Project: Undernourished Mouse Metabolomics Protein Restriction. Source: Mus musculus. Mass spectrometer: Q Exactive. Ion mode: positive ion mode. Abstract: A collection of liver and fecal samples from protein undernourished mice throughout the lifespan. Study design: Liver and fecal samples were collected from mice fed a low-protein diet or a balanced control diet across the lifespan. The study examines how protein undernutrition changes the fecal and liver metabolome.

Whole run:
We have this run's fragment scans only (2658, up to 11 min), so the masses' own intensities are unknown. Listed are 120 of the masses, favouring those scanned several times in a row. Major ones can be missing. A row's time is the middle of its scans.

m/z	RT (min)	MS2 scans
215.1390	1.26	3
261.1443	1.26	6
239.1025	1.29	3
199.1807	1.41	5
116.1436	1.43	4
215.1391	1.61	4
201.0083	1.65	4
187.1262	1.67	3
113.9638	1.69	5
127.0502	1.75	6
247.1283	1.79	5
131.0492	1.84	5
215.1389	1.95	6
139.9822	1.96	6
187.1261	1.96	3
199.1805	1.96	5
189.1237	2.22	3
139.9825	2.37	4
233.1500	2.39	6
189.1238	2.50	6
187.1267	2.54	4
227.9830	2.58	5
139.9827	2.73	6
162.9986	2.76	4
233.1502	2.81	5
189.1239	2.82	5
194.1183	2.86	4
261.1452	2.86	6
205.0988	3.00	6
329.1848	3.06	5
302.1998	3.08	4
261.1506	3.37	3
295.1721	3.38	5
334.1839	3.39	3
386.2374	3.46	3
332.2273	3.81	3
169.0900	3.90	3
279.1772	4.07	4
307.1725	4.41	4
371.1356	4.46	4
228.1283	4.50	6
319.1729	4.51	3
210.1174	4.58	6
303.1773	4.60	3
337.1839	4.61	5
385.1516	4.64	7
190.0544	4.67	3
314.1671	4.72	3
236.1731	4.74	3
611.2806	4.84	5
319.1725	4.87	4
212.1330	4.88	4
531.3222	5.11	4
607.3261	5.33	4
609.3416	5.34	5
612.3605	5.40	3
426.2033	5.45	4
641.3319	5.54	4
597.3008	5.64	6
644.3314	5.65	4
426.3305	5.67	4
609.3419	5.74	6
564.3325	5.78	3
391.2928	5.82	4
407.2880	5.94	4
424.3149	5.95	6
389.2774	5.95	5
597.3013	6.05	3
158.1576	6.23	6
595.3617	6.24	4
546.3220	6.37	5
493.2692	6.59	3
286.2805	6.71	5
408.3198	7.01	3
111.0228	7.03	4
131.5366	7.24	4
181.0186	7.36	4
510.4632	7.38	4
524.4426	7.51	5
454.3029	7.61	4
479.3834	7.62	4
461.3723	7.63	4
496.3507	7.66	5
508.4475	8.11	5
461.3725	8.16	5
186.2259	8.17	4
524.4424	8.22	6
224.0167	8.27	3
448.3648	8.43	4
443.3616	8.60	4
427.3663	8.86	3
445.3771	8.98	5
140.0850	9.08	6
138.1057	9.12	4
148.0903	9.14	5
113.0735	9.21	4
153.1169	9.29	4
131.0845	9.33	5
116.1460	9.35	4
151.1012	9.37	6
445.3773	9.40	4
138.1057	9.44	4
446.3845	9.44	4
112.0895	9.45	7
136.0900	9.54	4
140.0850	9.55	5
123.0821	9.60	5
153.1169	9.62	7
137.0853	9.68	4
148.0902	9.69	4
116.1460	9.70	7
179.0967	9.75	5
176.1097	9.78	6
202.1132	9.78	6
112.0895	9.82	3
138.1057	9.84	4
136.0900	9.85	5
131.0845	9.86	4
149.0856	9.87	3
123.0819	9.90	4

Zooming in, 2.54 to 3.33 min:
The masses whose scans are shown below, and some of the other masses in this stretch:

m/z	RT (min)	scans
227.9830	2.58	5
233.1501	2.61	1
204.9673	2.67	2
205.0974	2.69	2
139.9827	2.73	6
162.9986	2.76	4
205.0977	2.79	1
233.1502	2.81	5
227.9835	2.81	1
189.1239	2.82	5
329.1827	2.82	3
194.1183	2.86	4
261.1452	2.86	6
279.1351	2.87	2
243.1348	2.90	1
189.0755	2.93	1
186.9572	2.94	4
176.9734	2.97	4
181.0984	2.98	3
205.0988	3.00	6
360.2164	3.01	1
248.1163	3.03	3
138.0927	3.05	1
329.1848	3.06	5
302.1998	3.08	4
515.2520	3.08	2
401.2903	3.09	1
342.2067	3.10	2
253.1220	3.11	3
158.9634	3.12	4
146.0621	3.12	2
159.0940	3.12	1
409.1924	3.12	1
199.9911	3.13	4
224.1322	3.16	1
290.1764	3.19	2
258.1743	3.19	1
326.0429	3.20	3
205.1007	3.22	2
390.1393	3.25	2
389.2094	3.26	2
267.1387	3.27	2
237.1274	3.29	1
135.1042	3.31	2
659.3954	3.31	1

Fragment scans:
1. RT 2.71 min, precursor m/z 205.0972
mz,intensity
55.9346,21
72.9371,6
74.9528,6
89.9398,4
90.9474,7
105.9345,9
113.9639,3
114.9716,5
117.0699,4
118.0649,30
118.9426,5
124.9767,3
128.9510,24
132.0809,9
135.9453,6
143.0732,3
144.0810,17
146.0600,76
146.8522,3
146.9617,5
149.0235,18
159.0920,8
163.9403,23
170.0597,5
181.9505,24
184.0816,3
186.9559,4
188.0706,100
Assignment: Mass differences fit NH3 to 188.0706. Tentatively Tryptophan, NC(Cc1c[nH]c2ccccc12)C(=O)O or a related isomer (C11H12N2O2, [M+H]+). This scan alone may not settle the call. Confidence 0.60.
Possible structures for C11H12N2O2 [M+H]+ (probability): 0.47 Tryptophan, NC(Cc1c[nH]c2ccccc12)C(=O)O; 0.53 none of these

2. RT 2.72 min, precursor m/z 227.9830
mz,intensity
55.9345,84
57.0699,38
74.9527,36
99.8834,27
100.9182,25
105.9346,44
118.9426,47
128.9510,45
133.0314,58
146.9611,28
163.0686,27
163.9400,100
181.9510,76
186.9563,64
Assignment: Reads as inorganic or metal-containing ion. Confidence 0.80.

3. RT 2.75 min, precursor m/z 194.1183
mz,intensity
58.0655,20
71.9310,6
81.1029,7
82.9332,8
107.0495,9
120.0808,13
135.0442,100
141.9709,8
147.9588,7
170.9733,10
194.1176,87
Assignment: Mass differences fit C3H9N to 135.0442. Peaks explained: 135.0442 C8H7O2+, 120.0808 C8H10N+, 107.0495 C7H7O+, 58.0655 C3H8N+. Tentatively (4-carboxyphenyl)methyl-trimethylazanium, C[N+](C)(C)Cc1ccc(C(=O)O)cc1 or a related isomer (C11H16NO2, [M]+). Confidence 0.52.
Possible structures for C11H16NO2 [M]+ (probability): 0.48 (4-carboxyphenyl)methyl-trimethylazanium, C[N+](C)(C)Cc1ccc(C(=O)O)cc1; 0.06 (3-carboxyphenyl)methyl-trimethylazanium, C[N+](C)(C)Cc1cccc(C(=O)O)c1; 0.46 none of these

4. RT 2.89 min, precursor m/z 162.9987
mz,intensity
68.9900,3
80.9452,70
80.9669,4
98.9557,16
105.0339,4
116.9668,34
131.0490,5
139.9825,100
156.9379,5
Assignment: Reads as inorganic or metal-containing ion. Confidence 0.80.

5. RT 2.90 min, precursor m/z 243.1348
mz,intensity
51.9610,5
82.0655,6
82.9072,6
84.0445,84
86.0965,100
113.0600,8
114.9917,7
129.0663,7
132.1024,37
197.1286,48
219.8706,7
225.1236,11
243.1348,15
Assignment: Mass differences fit H2O to 225.1236, CH2O2 to 197.1286. Peaks explained: 86.0965 C5H12N+, 84.0445 C4H6NO+. C11H19N2O4+; most likely C11H18N2O4 as [M+H]+. No structure assigned. Confidence 0.82. Class: Carboxylic acids and derivatives.
Possible structures for C11H18N2O4 [M+H]+ (probability): 0.06 3-(5-butan-2-yl-3,6-dioxopiperazin-2-yl)propanoic acid, CCC(C)C1NC(=O)C(CCC(=O)O)NC1=O; 0.06 PyroglutamylIsoleucine, CCC(C)C(NC(=O)C1CCC(=O)N1)C(=O)O; 0.05 Pyroglutamylleucine, CC(C)CC(NC(=O)C1CCC(=O)N1)C(=O)O; 0.83 none of these

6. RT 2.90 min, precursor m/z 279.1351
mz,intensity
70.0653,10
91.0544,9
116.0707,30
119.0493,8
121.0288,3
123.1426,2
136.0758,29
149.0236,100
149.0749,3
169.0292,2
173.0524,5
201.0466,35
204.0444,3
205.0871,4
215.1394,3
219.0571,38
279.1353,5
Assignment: C14H19N2O4+; most likely C14H18N2O4 as [M+H]+. No structure assigned. Confidence 0.84.
Possible structures for C14H18N2O4 [M+H]+ (probability): 0.26 tyrosyl-proline, NC(Cc1ccc(O)cc1)C(=O)N1CCCC1C(=O)O; 0.74 none of these

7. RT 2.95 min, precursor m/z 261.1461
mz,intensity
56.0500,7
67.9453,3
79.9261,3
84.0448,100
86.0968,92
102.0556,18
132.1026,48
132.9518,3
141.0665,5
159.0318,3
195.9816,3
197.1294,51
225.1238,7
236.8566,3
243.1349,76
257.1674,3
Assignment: Mass differences fit H2O to 243.1349, CH2O2 + H2O to 197.1294, C5H7NO3 to 132.1026. Fragments with one fitting formula: 86.0968 C5H12N+, 84.0448 C4H6NO+, 56.0500 C3H6N+.

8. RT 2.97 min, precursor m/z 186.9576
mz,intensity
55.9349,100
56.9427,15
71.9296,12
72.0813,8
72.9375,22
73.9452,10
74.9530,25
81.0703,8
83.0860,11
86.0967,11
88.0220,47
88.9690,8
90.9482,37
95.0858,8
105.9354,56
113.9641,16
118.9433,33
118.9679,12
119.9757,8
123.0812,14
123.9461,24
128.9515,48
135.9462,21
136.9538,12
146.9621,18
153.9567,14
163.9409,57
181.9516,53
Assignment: Reads as inorganic or metal-containing ion. Confidence 0.80.

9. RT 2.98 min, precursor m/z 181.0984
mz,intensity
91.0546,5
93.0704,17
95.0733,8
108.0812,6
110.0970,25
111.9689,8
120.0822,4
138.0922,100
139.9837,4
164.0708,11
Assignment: Mass differences fit NH3 to 164.0708, HNCO to 138.0922. Fragments with one fitting formula: 108.0812 C7H10N+, 93.0704 C7H9+.

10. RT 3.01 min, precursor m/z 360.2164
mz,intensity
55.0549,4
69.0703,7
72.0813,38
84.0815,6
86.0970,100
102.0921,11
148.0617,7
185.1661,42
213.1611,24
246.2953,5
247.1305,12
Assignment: Fragments with one fitting formula: 148.0617 C6H6N5+, 72.0813 C4H10N+, 69.0703 C5H9+.

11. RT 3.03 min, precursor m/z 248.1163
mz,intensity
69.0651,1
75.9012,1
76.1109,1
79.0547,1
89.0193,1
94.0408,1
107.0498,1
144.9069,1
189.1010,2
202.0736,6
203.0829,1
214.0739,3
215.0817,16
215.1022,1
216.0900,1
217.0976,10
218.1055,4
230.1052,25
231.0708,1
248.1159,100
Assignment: Mass differences fit H2O to 230.1052, CH2O to 218.1055, C2H6O to 202.0736.

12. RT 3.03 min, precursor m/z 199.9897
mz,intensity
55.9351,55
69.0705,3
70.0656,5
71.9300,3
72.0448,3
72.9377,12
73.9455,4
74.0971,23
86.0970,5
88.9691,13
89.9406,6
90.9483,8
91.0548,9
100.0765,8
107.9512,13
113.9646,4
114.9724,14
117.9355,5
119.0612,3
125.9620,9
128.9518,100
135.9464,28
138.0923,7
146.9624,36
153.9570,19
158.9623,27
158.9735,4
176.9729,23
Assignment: Reads as inorganic or metal-containing ion. Confidence 0.80.

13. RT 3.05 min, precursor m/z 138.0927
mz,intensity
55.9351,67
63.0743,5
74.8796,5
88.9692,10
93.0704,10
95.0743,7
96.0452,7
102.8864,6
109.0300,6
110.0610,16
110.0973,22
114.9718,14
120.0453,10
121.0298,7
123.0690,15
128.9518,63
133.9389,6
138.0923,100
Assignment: Mass differences fit CO to 110.0973, C2H4 to 110.0610, C3H6 to 96.0452, CH3NO to 93.0704.

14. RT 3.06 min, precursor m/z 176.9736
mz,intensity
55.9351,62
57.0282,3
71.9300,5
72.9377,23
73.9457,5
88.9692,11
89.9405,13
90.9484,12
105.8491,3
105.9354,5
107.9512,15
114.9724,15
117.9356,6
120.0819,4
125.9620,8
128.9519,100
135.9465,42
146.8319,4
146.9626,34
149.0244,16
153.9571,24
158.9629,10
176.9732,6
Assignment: Reads as inorganic or metal-containing ion. Confidence 0.80.

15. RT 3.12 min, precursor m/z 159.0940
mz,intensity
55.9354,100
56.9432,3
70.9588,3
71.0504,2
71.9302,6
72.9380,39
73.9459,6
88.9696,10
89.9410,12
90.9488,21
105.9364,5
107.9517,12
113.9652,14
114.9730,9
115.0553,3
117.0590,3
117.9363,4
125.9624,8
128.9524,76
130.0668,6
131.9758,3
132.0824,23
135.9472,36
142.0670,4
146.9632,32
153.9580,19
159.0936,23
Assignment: Reads as inorganic or metal-containing ion. Confidence 0.80.

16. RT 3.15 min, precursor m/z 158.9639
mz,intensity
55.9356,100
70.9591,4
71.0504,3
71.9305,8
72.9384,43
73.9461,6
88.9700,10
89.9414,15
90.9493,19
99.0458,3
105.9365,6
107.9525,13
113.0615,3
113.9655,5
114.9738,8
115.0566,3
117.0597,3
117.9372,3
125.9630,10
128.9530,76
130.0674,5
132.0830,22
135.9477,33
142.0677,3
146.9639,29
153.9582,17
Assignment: Reads as salt cluster ion. Confidence 0.80.

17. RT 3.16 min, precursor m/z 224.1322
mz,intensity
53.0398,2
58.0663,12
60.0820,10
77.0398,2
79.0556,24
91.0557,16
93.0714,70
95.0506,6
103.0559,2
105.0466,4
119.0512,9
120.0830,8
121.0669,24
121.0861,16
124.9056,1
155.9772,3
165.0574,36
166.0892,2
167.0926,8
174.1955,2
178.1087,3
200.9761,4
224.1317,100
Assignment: Fragments with one fitting formula: 121.0861 C5H13O3+.

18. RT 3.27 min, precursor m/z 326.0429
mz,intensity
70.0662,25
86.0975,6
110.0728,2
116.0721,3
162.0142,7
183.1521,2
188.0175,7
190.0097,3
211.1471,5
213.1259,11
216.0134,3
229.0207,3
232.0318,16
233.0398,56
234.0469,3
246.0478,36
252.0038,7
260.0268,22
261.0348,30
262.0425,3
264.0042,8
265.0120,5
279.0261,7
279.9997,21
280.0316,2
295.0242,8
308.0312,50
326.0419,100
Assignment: Mass differences fit H2O to 308.0312, C2H6O to 279.9997.

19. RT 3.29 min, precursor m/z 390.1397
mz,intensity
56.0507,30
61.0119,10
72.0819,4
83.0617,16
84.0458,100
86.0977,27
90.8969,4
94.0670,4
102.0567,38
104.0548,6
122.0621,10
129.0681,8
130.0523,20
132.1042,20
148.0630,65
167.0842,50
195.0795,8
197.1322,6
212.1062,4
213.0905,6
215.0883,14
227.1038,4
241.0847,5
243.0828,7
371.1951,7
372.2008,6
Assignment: Tentative composition C16H24NO10+. This ion alone may not settle the call.

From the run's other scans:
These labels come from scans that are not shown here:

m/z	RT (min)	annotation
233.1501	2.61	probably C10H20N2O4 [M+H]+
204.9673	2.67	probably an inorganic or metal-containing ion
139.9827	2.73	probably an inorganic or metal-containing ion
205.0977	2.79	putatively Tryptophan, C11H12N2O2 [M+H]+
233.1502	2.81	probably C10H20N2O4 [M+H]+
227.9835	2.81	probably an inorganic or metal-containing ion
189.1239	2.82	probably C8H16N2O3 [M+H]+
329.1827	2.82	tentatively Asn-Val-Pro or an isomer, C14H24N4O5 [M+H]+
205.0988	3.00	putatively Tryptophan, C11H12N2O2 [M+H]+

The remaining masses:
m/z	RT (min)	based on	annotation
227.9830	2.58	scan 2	probably an inorganic or metal-containing ion
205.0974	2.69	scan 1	tentatively Tryptophan or an isomer, C11H12N2O2 [M+H]+
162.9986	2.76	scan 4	probably an inorganic or metal-containing ion
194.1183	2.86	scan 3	tentatively (4-carboxyphenyl)methyl-trimethylazanium or an isomer, C11H16NO2 [M]+, usually a lab contaminant
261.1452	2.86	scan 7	unknown
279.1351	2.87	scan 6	probably C14H18N2O4 [M+H]+
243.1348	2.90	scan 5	probably C11H18N2O4 [M+H]+
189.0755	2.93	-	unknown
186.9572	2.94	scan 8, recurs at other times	probably an inorganic or metal-containing ion (perhaps background, or a peak's tail)
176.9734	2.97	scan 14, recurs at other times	probably an inorganic or metal-containing ion (perhaps background, or a peak's tail)
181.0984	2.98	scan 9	unknown
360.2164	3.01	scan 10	unknown
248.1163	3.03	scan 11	unknown
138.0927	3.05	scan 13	unknown
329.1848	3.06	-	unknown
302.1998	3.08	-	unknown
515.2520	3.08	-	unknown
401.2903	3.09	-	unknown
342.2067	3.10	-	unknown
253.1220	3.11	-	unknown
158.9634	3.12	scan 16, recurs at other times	probably a salt cluster ion (perhaps background, or a peak's tail)
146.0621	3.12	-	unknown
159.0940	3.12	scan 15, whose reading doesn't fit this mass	unknown
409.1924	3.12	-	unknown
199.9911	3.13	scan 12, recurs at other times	probably an inorganic or metal-containing ion (perhaps background, or a peak's tail)
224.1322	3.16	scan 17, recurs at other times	unknown (perhaps background, or a peak's tail)
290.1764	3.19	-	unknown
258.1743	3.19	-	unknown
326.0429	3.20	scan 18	unknown
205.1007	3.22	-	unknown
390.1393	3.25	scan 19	tentatively C16H24NO10+
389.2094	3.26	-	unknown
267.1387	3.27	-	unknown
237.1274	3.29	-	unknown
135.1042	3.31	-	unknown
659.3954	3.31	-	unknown